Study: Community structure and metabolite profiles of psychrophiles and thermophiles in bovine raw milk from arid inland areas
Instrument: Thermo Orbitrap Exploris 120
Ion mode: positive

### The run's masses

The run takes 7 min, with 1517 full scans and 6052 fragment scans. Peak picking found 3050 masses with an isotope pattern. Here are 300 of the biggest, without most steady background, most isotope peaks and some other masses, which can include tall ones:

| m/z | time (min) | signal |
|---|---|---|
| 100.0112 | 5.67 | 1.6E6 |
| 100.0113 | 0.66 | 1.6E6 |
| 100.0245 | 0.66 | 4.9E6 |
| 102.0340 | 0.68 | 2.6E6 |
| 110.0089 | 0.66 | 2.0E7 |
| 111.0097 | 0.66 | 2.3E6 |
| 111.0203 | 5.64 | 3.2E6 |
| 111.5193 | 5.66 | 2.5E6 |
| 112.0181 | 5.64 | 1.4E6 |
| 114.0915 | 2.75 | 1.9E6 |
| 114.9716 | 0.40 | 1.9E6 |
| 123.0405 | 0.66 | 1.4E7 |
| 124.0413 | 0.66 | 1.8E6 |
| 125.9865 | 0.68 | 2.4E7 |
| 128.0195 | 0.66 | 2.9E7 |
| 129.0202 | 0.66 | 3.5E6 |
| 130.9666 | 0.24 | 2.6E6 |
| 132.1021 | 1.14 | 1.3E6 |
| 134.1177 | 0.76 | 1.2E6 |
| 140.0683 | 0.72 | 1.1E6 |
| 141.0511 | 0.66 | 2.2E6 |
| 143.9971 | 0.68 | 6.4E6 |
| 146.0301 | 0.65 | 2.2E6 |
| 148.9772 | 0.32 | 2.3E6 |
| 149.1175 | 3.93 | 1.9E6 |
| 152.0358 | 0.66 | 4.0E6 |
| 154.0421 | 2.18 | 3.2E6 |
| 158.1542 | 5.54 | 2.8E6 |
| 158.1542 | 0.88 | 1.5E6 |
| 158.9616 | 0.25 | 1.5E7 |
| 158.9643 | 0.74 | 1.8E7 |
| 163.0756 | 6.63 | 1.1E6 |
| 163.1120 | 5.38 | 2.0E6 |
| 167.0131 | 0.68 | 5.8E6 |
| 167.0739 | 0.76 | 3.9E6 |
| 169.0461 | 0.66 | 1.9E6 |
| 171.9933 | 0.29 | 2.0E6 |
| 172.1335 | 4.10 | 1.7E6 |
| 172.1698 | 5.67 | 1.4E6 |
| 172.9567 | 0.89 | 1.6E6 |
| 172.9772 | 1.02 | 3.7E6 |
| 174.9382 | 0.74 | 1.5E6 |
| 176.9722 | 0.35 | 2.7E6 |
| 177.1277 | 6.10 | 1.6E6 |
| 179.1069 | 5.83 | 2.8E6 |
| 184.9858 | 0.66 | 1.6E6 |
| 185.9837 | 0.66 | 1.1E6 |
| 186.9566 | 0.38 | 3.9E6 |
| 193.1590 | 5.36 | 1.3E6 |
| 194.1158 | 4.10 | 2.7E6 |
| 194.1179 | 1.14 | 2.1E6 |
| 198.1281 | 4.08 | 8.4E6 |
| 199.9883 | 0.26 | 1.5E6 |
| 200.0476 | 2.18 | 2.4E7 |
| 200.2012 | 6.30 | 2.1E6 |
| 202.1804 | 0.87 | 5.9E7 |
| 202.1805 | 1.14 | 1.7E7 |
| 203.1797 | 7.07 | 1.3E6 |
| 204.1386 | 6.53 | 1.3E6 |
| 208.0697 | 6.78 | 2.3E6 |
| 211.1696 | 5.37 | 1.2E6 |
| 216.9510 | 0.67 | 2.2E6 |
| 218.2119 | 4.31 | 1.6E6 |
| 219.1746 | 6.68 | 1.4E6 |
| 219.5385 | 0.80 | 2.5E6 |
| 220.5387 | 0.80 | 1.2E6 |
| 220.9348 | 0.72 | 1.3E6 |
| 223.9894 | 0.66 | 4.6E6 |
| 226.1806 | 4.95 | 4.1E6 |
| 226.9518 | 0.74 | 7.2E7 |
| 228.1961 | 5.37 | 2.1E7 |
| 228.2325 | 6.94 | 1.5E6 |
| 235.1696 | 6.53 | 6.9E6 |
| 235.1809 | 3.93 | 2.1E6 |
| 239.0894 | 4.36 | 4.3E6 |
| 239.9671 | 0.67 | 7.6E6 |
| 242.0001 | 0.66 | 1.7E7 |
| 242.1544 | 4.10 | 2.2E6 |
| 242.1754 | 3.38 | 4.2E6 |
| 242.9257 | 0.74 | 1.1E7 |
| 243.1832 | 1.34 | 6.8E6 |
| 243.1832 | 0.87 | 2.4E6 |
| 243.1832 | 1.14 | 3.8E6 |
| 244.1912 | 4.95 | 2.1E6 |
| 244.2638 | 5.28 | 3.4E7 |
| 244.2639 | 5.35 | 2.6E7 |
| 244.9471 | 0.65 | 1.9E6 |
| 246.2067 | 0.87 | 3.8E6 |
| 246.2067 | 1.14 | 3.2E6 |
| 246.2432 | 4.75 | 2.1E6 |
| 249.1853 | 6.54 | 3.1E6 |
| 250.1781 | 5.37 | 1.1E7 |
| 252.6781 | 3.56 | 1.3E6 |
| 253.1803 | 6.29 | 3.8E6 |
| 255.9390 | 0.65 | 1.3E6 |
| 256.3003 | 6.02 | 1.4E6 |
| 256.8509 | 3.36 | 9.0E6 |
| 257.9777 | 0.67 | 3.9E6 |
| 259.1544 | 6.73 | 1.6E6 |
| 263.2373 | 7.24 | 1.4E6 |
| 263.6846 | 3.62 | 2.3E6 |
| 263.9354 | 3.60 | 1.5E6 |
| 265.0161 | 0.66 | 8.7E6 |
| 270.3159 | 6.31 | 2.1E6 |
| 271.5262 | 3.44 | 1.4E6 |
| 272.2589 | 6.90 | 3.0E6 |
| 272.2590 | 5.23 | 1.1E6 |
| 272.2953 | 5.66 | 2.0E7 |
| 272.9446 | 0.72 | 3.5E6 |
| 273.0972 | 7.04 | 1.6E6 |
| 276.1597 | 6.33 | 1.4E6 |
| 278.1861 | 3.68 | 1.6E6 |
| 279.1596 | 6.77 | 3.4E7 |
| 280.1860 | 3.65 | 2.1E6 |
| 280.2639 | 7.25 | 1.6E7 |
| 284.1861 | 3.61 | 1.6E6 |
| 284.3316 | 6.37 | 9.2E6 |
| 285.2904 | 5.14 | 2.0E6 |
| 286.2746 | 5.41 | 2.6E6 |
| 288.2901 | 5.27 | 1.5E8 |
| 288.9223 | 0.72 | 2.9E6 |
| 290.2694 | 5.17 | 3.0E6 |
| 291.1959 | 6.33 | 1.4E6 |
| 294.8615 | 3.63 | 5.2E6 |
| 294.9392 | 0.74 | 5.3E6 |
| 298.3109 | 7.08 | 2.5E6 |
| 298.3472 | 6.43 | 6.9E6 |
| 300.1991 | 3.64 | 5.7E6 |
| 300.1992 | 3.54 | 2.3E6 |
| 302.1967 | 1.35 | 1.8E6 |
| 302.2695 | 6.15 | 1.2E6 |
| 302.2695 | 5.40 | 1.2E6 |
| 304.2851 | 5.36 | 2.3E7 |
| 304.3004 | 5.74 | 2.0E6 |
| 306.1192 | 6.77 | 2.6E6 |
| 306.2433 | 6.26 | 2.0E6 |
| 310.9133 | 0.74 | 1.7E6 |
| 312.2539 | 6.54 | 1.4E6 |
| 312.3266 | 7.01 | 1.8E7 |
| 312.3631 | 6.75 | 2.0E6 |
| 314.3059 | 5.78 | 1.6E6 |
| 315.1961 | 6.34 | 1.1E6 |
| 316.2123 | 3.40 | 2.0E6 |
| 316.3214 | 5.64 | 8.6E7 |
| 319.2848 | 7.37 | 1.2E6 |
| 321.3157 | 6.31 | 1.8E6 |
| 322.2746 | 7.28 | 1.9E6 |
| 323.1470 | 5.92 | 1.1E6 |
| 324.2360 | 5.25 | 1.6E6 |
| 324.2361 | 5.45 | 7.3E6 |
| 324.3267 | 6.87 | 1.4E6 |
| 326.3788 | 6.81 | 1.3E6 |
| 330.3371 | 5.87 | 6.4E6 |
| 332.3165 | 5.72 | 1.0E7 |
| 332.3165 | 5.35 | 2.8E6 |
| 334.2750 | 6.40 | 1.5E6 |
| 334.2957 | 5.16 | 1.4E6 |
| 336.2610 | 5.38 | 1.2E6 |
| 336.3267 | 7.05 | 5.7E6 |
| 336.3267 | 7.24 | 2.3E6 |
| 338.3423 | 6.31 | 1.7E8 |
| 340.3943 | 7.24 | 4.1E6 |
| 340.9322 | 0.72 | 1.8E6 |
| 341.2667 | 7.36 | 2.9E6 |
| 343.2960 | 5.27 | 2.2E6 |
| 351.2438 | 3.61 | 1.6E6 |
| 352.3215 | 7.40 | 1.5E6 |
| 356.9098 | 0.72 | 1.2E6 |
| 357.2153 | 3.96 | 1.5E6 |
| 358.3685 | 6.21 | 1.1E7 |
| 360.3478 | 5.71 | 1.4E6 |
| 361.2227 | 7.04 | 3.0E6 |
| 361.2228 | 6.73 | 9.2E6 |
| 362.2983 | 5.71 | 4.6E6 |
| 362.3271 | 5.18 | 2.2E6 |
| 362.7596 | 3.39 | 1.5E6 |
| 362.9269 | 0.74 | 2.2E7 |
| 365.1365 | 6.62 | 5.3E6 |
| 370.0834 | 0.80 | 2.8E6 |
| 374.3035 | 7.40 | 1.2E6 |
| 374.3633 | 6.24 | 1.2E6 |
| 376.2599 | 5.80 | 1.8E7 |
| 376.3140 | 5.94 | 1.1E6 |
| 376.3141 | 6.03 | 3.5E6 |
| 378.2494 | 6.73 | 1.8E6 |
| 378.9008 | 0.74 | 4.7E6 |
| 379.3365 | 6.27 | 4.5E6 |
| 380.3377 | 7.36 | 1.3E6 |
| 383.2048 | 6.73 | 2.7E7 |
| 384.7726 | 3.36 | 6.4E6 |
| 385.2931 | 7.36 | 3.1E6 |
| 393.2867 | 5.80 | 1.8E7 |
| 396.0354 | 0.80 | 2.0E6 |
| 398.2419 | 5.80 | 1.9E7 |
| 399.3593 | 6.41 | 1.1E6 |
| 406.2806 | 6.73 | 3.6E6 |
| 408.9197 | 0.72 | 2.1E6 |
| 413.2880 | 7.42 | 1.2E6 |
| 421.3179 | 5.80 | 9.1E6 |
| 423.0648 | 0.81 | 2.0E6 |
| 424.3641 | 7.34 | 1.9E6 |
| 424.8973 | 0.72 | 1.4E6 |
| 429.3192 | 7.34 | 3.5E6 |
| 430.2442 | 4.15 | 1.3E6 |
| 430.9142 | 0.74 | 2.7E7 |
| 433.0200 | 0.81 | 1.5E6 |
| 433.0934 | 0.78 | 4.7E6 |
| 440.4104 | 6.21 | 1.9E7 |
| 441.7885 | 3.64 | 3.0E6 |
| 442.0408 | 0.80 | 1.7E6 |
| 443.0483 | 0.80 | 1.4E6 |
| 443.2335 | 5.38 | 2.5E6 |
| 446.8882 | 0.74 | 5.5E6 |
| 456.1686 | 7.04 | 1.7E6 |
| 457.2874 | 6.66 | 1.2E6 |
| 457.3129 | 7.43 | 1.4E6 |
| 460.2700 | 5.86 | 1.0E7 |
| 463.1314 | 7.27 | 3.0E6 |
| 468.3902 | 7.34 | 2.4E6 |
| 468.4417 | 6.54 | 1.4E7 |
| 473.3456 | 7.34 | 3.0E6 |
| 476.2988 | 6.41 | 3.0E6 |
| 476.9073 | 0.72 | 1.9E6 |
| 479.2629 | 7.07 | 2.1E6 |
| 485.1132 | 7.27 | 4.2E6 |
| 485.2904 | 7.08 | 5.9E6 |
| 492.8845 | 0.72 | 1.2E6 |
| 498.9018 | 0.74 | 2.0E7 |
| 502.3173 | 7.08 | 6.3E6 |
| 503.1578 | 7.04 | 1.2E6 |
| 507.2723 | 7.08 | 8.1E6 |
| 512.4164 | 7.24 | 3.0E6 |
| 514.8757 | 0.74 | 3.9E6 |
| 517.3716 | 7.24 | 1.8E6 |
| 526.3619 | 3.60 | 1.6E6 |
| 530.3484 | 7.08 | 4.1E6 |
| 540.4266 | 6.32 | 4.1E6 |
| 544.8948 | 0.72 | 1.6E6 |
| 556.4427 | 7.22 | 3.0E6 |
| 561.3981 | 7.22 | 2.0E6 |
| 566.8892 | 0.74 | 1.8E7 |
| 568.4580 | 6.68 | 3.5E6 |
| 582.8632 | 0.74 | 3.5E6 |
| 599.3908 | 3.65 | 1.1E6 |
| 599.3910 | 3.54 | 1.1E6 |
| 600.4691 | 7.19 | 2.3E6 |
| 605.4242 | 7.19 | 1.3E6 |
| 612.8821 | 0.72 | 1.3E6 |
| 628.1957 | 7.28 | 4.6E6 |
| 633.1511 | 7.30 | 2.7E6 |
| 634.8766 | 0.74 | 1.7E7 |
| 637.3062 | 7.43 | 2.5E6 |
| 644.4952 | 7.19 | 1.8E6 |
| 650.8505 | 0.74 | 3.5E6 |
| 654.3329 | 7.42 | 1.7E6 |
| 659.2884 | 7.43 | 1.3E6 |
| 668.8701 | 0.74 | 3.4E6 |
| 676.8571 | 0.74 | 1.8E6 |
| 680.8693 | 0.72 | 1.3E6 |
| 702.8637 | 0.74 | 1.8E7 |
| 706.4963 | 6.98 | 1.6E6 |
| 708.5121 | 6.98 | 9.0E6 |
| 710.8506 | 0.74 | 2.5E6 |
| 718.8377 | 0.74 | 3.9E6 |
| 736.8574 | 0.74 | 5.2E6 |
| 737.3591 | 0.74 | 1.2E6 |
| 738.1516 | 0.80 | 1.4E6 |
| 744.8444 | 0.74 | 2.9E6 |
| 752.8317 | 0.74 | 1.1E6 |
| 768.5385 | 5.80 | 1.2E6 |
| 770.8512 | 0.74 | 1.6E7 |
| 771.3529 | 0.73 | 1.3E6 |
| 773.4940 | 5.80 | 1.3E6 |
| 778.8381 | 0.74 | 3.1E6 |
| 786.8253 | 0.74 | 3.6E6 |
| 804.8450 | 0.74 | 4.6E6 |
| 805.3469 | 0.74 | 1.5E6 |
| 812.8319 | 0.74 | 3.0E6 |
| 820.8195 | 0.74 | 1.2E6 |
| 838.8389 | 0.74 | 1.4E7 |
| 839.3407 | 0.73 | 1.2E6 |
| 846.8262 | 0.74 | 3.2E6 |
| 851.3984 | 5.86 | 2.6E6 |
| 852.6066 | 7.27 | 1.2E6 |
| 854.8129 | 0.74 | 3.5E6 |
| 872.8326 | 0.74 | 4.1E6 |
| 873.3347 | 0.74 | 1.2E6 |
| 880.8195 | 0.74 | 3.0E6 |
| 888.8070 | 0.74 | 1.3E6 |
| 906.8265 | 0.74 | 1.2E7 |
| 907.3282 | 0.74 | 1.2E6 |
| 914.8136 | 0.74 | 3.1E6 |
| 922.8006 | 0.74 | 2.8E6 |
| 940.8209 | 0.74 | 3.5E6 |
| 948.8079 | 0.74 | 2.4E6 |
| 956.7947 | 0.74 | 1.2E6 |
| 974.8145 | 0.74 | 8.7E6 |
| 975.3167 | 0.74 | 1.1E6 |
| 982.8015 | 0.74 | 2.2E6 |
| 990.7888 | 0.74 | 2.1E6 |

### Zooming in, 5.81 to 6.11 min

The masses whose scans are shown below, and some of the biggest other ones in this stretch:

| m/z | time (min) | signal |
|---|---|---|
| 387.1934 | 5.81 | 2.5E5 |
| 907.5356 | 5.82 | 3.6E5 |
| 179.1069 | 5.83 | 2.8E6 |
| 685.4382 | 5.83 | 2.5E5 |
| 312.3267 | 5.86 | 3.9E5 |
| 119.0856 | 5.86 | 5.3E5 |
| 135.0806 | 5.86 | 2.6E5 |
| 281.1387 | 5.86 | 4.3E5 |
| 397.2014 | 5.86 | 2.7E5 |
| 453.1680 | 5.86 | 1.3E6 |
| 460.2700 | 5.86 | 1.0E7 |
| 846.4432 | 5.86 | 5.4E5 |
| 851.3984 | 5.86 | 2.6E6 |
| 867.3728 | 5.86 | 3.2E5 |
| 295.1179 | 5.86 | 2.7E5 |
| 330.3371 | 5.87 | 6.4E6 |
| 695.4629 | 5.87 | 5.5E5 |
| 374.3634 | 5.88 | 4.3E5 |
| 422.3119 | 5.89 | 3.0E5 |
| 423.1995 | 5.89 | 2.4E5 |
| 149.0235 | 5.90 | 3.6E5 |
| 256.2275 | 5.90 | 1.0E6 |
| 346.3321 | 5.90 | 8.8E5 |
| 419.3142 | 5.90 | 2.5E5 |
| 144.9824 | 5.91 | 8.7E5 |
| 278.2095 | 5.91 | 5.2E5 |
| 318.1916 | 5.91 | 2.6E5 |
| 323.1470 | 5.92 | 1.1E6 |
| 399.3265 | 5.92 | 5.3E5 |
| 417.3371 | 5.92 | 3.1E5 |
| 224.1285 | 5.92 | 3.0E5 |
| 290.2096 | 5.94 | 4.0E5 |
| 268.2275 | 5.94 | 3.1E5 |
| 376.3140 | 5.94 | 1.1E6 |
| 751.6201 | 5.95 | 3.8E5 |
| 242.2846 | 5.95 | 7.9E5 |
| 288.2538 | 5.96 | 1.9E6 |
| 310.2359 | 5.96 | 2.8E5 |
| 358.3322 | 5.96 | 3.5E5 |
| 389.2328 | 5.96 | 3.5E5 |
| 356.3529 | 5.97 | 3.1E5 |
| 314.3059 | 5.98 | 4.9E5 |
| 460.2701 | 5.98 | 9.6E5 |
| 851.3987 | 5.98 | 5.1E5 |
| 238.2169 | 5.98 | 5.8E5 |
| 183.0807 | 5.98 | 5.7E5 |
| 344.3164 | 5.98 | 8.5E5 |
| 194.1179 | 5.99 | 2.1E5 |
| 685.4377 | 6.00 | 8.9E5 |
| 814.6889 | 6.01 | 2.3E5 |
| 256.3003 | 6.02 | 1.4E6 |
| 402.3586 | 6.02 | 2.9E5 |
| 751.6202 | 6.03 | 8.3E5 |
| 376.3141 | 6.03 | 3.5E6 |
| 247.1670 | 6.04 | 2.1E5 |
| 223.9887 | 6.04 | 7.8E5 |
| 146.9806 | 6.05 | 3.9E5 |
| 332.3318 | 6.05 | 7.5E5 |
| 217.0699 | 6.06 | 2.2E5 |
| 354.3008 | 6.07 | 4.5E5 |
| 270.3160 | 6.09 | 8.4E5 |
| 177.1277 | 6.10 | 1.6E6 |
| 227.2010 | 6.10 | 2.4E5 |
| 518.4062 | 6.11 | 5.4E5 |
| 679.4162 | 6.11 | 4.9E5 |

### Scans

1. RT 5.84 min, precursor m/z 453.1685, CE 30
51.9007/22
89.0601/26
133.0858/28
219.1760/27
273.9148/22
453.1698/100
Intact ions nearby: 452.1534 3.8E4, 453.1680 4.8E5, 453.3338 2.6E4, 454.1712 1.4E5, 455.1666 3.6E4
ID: The ion is C24H30KO6+. This ion alone may not settle the call.

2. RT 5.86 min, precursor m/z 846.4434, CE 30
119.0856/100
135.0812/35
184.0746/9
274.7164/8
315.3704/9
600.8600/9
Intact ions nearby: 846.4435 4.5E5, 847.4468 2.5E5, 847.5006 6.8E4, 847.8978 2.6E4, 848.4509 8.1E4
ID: Ion formula probably C48H64NO12+. This ion alone may not settle the call.
Peak formulas, by exact mass:
  m/z 135.0812 C9H11O+
  m/z 119.0856 C9H11+

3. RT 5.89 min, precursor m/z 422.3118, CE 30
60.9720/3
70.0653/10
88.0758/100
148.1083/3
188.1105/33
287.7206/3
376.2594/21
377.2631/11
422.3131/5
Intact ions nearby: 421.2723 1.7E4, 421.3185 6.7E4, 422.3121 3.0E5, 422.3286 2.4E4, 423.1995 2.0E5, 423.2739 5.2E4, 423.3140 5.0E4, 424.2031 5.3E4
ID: Small ions: 88.0758 C4H10NO+, 70.0653 C4H8N+.

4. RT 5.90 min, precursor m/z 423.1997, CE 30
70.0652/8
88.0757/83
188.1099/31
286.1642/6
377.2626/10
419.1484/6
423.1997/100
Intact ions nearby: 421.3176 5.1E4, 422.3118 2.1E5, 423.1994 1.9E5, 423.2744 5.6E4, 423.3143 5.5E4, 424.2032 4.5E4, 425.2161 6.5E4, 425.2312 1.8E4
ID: Small ions: 88.0757 C4H10NO+, 70.0652 C4H8N+.

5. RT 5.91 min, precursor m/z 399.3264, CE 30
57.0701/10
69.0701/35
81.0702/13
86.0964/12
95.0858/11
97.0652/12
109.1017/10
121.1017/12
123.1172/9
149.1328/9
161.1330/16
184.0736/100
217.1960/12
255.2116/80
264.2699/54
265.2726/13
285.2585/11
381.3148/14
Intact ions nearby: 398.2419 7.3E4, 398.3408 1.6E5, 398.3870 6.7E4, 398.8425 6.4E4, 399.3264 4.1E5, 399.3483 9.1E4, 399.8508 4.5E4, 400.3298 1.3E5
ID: Losses from the precursor: H2O to 381.3148. Small ions: 161.1330 C12H17+, 149.1328 C11H17+, 123.1172 C9H15+, 121.1017 C9H13+, 109.1017 C8H13+, 97.0652 C6H9O+, 95.0858 C7H11+, 86.0964 C5H12N+, 81.0702 C6H9+, 69.0701 C5H9+, 57.0701 C4H9+.

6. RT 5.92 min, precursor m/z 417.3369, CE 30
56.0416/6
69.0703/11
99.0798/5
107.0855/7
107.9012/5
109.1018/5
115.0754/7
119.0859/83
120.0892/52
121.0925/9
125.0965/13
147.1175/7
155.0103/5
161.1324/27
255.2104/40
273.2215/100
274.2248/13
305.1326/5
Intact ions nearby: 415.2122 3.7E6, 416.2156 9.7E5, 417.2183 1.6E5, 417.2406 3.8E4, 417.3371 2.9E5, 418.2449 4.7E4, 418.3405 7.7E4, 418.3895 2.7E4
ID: [M+H]+ of C27H44O3; a weak lead is Tigogenin, CC1CCC2(OC1)OC1CC3C4CCC5CC(O)CCC5(C)C4CCC3(C)C1C2C or something close to it. Class: Prenol lipids.
Peak formulas, by exact mass:
  m/z 273.2215 C19H29O+ (C8H16O2 lost)
  m/z 255.2104 C19H27+ (C8H18O3 lost)
  m/z 161.1324 C12H17+
  m/z 147.1175 C11H15+
  m/z 125.0965 C8H13O+
  m/z 119.0859 C9H11+
  m/z 115.0754 C6H11O2+
  m/z 109.1018 C8H13+
  m/z 107.0855 C8H11+
  m/z 99.0798 C6H11O+
  m/z 69.0703 C5H9+
Candidates for C27H44O3 [M+H]+, with the chance of each:
  Tigogenin, CC1CCC2(OC1)OC1CC3C4CCC5CC(O)CCC5(C)C4CCC3(C)C1C2C: 0.20
  CC1CCC2(OC1)OC1CC3C4CCC5CCC(O)CC5(C)C4CCC3(C)C1C2C: 0.13
  CC1=C(CCC(C)CO)OC2CC3C4CCC5CC(O)CCC5(C)C4CCC3(C)C12: 0.10
  none of these: 0.57

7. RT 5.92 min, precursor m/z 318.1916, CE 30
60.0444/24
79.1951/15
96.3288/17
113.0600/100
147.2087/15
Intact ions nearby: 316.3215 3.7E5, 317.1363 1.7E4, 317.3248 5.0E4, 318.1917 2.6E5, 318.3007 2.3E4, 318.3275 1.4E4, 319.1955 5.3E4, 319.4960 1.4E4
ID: Ion formula probably C15H28NO6+. A better scan would help confirm this.
Peak formulas, by exact mass:
  m/z 113.0600 C6H9O2+

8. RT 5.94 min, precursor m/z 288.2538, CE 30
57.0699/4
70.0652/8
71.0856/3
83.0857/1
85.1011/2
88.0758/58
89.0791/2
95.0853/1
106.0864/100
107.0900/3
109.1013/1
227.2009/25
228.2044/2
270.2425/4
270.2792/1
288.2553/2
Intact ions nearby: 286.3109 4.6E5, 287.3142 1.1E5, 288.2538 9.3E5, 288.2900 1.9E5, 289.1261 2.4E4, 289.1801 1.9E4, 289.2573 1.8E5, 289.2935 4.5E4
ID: Level 2: Lauryl diethanolamide | C16H33NO3 | [M+H]+ | C(C)CCCCCCCCCC(=O)N(CCO)CCO The spectrum does not place double bonds or branches.
Peak formulas, by exact mass:
  m/z 288.2553 C16H34NO3+ precursor
  m/z 270.2425 C16H32NO2+ (H2O lost)
  m/z 227.2009 C14H27O2+ (C2H7NO lost)
  m/z 109.1013 C8H13+
  m/z 106.0864 C4H12NO2+ (C12H22O lost)
  m/z 95.0853 C7H11+
  m/z 88.0758 C4H10NO+
  m/z 85.1011 C6H13+
  m/z 83.0857 C6H11+
  m/z 71.0856 C5H11+
  m/z 70.0652 C4H8N+
  m/z 57.0699 C4H9+

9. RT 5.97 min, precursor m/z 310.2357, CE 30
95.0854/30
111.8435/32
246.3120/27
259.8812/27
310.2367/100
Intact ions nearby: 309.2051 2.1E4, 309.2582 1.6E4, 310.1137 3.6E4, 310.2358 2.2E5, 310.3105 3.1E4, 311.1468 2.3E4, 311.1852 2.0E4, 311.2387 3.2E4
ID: Appears at about the same time as scan 8, and the two masses fit one molecule, C16H33NO3, as [M+H]+ there and [M+Na]+ here. The ion is then C16H33NNaO3+.

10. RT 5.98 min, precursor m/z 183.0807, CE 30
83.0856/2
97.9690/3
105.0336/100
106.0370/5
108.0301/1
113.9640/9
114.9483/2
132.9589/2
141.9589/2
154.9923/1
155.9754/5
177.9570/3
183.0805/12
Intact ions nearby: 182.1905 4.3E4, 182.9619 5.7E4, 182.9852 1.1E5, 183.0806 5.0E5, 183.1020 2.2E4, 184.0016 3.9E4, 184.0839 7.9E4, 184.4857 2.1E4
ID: C13H10O, seen as [M+H]+; assigned to Benzophenone, O=C(c1ccccc1)c1ccccc1. Class: Benzene and substituted derivatives.
Peak formulas, by exact mass:
  m/z 183.0805 C13H11O+ precursor
  m/z 105.0336 C7H5O+ benzoyl
Candidates for C13H10O [M+H]+, with the chance of each:
  Benzophenone, O=C(c1ccccc1)c1ccccc1: 0.93
  none of these: 0.07

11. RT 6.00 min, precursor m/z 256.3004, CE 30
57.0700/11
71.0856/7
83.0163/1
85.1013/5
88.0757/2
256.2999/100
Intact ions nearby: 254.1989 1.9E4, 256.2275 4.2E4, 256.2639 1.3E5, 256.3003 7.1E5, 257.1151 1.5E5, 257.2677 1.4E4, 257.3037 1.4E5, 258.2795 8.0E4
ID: The ion is C17H38N+. Class: Organonitrogen compounds.
Peak formulas, by exact mass:
  m/z 256.2999 C17H38N+ precursor
  m/z 85.1013 C6H13+ (C11H25N lost)
  m/z 71.0856 C5H11+ (C12H27N lost)
  m/z 57.0700 C4H9+ (C13H29N lost)

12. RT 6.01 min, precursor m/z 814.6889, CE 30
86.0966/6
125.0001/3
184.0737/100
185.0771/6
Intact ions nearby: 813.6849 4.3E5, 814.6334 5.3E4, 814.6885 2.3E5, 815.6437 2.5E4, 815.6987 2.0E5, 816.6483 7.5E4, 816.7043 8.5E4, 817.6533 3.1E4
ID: [M+H]+ of SM 42:2;O2, C47H93N2O6P. What was isolated is the M+1 isotope of that ion.

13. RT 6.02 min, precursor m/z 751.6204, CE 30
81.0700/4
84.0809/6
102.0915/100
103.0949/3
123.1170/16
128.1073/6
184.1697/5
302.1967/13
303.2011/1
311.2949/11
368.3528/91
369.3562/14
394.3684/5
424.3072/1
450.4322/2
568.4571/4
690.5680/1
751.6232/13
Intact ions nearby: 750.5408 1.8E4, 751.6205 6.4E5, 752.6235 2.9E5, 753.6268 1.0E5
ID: Small ions: 128.1073 C7H14NO+, 123.1170 C9H15+, 102.0915 C5H12NO+, 84.0809 C5H10N+. Formula candidates: C44H83N2O7+, score 0.48.

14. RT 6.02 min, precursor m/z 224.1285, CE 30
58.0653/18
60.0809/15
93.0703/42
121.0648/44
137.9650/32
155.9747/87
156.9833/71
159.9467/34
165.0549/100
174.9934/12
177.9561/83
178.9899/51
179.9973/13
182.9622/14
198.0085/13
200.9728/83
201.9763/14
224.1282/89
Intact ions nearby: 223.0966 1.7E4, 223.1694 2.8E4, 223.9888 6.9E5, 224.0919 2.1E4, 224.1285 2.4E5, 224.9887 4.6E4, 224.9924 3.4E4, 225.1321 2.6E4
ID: Ion formula probably C12H18NO3+. Much of the strong signal is not assigned to this ion. The spectrum may be mixed.

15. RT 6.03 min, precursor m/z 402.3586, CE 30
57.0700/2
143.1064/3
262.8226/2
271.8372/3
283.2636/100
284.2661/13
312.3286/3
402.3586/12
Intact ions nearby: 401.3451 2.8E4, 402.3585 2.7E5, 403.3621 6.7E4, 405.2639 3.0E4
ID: Ion formula probably C23H48NO4+.
Peak formulas, by exact mass:
  m/z 402.3586 C23H48NO4+ precursor
  m/z 283.2636 C18H35O2+ (C5H13NO2 lost)
Candidates, with the chance of each:
  12-(oxan-2-yloxy)octadecanoic acid, CCCCCCC(CCCCCCCCCCC(=O)O)OC1CCCCO1 as [M+NH4]+: 0.13
  2-hexadecanoyloxyethyl-bis(2-hydroxyethyl)-methylazanium, CCCCCCCCCCCCCCCC(=O)OCC[N+](C)(CCO)CCO as [M]+: 0.05
  none of these: 0.82

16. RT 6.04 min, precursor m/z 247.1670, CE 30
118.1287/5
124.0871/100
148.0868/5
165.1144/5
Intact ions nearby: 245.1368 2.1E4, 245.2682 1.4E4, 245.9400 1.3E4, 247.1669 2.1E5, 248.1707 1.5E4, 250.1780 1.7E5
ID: The ion is C12H19N6+.
Peak formulas, by exact mass:
  m/z 165.1144 C8H13N4+ (C4H6N2 lost)
  m/z 148.0868 C8H10N3+ (C4H9N3 lost)
  m/z 124.0871 C6H10N3+ (C6H9N3 lost)

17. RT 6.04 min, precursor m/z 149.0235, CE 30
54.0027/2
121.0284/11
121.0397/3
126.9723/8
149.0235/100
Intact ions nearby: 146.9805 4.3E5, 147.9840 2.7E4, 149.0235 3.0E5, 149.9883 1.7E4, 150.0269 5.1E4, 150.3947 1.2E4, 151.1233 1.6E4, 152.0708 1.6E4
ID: The ion is C8H5O3+. May be an in-source fragment.

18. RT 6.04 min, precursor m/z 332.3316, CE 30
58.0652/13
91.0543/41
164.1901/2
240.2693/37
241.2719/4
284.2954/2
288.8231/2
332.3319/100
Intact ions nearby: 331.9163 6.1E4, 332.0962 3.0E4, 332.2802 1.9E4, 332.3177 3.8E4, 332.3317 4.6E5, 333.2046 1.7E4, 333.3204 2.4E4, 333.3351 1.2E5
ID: The ion is C23H42N+. Class: Benzene and substituted derivatives.
Peak formulas, by exact mass:
  m/z 332.3319 C23H42N+ precursor
  m/z 240.2693 C16H34N+ (C7H8 lost)
  m/z 91.0543 C7H7+
  m/z 58.0652 C3H8N+

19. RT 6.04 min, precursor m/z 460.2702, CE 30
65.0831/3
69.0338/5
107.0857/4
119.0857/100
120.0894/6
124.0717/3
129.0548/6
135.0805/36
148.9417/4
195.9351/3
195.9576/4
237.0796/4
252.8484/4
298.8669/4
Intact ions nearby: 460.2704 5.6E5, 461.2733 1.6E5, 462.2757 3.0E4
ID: Small ions: 135.0805 C9H11O+, 129.0548 C6H9O3+, 119.0857 C9H11+, 69.0338 C4H5O+. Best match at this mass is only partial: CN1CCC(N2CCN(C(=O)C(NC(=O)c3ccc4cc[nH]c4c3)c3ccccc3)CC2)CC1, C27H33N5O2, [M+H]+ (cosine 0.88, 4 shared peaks).

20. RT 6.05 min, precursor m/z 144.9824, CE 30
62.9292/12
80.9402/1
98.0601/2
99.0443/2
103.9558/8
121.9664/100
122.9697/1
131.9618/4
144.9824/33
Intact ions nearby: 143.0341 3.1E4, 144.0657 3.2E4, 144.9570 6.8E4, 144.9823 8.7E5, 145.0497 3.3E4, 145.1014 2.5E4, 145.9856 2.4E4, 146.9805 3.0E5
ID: Likely inorganic or metal-containing ion.

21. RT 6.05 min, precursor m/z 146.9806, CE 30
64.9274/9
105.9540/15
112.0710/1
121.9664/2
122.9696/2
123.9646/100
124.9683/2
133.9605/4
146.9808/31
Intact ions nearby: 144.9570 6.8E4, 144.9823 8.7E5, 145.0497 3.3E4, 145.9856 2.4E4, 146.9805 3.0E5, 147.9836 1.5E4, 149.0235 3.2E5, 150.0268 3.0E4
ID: Probably not a sample metabolite as such: magnesium adduct ion, MgC2H4N2O2Cl+.

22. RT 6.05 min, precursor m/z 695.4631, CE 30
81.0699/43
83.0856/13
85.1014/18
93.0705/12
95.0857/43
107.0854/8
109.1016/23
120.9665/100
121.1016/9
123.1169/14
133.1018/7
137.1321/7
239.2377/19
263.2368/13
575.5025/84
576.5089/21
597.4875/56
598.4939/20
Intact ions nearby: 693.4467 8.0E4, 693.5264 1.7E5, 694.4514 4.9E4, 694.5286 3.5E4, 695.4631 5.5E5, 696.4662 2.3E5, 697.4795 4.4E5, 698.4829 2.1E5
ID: The ion is C37H69NaO8P+.
Peak formulas, by exact mass:
  m/z 598.4939 C37H67NaO4+•
  m/z 597.4875 C37H66NaO4+ (H3PO4 lost)
  m/z 575.5025 C35H68NaO4+ (C2HO4P lost)
  m/z 263.2368 C18H31O+
  m/z 239.2377 C16H31O+
  m/z 137.1321 C10H17+
  m/z 133.1018 C10H13+
  m/z 123.1169 C9H15+
  m/z 121.1016 C9H13+
  m/z 109.1016 C8H13+
  m/z 107.0854 C8H11+
  m/z 95.0857 C7H11+
  m/z 93.0705 C7H9+
  m/z 85.1014 C6H13+
  m/z 83.0856 C6H11+
  m/z 81.0699 C6H9+

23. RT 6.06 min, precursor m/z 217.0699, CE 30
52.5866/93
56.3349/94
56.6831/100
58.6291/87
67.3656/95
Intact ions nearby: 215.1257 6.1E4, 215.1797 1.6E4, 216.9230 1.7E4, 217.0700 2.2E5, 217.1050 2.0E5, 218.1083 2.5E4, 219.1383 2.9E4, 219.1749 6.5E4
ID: Ion formula probably C8H10N4NaO2+. This ion alone may not settle the call.

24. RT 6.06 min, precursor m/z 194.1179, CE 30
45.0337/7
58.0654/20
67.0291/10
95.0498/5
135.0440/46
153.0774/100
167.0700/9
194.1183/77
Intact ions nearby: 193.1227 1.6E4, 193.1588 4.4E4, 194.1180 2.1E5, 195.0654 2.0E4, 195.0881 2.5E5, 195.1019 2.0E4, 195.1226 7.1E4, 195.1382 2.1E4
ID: Losses from the precursor: C3H9N to 135.0440. Small ions: 153.0774 C6H9N4O+, 58.0654 C3H8N+, 45.0337 C2H5O+.

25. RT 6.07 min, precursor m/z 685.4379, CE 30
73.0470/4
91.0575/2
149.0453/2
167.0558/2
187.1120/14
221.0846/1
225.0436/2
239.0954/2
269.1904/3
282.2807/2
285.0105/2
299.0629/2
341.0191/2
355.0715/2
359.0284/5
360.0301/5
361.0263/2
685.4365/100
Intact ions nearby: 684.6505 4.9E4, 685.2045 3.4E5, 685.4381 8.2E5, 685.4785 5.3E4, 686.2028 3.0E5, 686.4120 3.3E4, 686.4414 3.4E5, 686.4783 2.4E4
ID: Likely siloxane background ion.

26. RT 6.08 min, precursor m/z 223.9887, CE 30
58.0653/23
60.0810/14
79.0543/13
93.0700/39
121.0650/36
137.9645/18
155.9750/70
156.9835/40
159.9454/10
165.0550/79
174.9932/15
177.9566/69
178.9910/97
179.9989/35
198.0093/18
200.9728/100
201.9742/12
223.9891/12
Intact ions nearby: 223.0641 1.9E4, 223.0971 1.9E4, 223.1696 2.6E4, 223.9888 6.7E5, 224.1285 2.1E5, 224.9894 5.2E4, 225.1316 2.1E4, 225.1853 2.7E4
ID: Likely inorganic or metal-containing ion. A better scan would help confirm this.

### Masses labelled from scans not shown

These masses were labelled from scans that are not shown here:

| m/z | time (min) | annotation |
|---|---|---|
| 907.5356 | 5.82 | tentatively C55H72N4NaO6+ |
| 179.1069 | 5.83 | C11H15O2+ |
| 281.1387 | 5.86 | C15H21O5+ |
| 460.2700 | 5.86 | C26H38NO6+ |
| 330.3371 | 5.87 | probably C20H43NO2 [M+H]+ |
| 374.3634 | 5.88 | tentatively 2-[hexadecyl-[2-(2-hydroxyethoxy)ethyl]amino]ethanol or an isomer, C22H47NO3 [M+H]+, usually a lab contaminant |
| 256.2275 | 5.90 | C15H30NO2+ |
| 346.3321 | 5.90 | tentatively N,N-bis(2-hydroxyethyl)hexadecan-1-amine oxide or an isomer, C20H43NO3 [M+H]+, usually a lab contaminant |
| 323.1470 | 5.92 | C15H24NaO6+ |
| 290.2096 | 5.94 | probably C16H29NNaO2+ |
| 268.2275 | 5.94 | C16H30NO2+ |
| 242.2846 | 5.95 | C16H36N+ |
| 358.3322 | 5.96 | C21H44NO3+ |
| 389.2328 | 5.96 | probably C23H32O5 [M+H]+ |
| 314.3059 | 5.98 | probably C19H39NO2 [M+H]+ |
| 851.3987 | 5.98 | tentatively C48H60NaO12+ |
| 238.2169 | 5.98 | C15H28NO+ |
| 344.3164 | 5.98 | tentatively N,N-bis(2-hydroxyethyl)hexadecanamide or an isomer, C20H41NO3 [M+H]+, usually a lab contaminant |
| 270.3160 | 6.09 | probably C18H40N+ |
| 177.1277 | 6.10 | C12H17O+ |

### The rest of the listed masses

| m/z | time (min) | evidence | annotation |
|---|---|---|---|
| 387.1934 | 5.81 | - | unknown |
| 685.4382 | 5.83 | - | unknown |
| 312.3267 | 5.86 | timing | probably [M+H-H2O]+ of the molecule that gives 330.3371 (C20H43NO2) |
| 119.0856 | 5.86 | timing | probably an in-source fragment of the molecule that gives 846.4432 (tentatively C48H60O12) |
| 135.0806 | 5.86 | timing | probably an in-source fragment of the molecule that gives 846.4432 (tentatively C48H60O12) |
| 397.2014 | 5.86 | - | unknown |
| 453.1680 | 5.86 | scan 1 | probably C24H30KO6+, which with 851.3984 and 867.3728 fits [M+K]+ of C24H30O6 |
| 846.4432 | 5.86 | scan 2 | tentatively C48H64NO12+, which with 119.0856 and 135.0806 fits [M+NH4]+ of C48H60O12 |
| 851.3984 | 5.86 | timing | probably [2M+Na]+ of the molecule that gives 453.1680 (C24H30O6) |
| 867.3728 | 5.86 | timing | probably [2M+K]+ of the molecule that gives 453.1680 (C24H30O6) |
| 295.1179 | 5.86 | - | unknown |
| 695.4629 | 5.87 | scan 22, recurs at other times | C37H69NaO8P+ (perhaps background, or a peak's tail) |
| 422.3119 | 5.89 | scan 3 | unknown |
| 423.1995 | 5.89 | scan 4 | unknown |
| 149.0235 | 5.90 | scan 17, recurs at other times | probably C8H5O3+ (perhaps background, or a peak's tail) |
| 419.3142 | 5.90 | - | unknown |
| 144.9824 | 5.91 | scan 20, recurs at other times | probably an inorganic or metal-containing ion (perhaps background, or a peak's tail) |
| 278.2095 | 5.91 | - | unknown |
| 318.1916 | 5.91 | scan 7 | tentatively C15H28NO6+ |
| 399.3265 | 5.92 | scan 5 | unknown |
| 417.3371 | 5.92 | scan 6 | tentatively Tigogenin or an isomer, C27H44O3 [M+H]+ |
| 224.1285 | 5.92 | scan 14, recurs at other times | tentatively C12H18NO3+ (the spectrum may be mixed) (perhaps background, or a peak's tail) |
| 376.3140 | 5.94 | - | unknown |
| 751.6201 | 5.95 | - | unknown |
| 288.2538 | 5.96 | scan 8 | putatively Lauryl diethanolamide or an isomer, C16H33NO3 [M+H]+, usually a lab contaminant |
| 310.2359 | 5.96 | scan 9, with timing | probably [M+Na]+ of the molecule that gives 288.2538 (putatively Lauryl diethanolamide or an isomer), usually a lab contaminant |
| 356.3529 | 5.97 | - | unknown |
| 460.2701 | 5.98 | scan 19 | unknown |
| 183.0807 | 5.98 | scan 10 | Benzophenone, C13H10O [M+H]+, usually a lab contaminant |
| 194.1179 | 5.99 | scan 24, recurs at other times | unknown (perhaps background, or a peak's tail) |
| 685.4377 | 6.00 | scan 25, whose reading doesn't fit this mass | unknown |
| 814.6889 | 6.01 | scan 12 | perhaps an isotope peak of C47H94N2O6P+ |
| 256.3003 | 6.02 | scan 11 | C17H38N+ |
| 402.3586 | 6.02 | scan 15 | tentatively C23H48NO4+ |
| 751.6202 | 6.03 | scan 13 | unknown |
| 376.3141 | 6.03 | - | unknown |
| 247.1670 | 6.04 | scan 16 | C12H19N6+ |
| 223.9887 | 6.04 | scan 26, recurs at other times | probably an inorganic or metal-containing ion (perhaps background, or a peak's tail) |
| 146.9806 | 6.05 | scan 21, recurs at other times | probably a magnesium adduct ion (perhaps background, or a peak's tail) |
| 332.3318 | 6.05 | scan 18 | C23H42N+ |
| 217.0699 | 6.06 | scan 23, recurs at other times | tentatively C8H10N4NaO2+ (perhaps background, or a peak's tail) |
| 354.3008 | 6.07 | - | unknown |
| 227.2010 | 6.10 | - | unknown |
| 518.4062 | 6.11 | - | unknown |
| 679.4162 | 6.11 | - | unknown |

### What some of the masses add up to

- At 5.86 min, 3 masses probably come from one molecule, C24H30O6: 453.1680 [M+K]+, 851.3984 [2M+Na]+ and 867.3728 [2M+K]+.
- At 5.86 min, 3 masses probably come from one molecule, C48H60O12: 846.4432 [M+NH4]+, 119.0856 fragment and 135.0806 fragment.
- At 5.87 min, 2 masses probably come from one molecule, C20H43NO2: 330.3371 [M+H]+ and 312.3267 [M+H-H2O]+.
- At 5.96 min, 2 masses probably come from one molecule, putatively Lauryl diethanolamide or an isomer (C16H33NO3), usually a lab contaminant: 288.2538 [M+H]+ and 310.2359 [M+Na]+.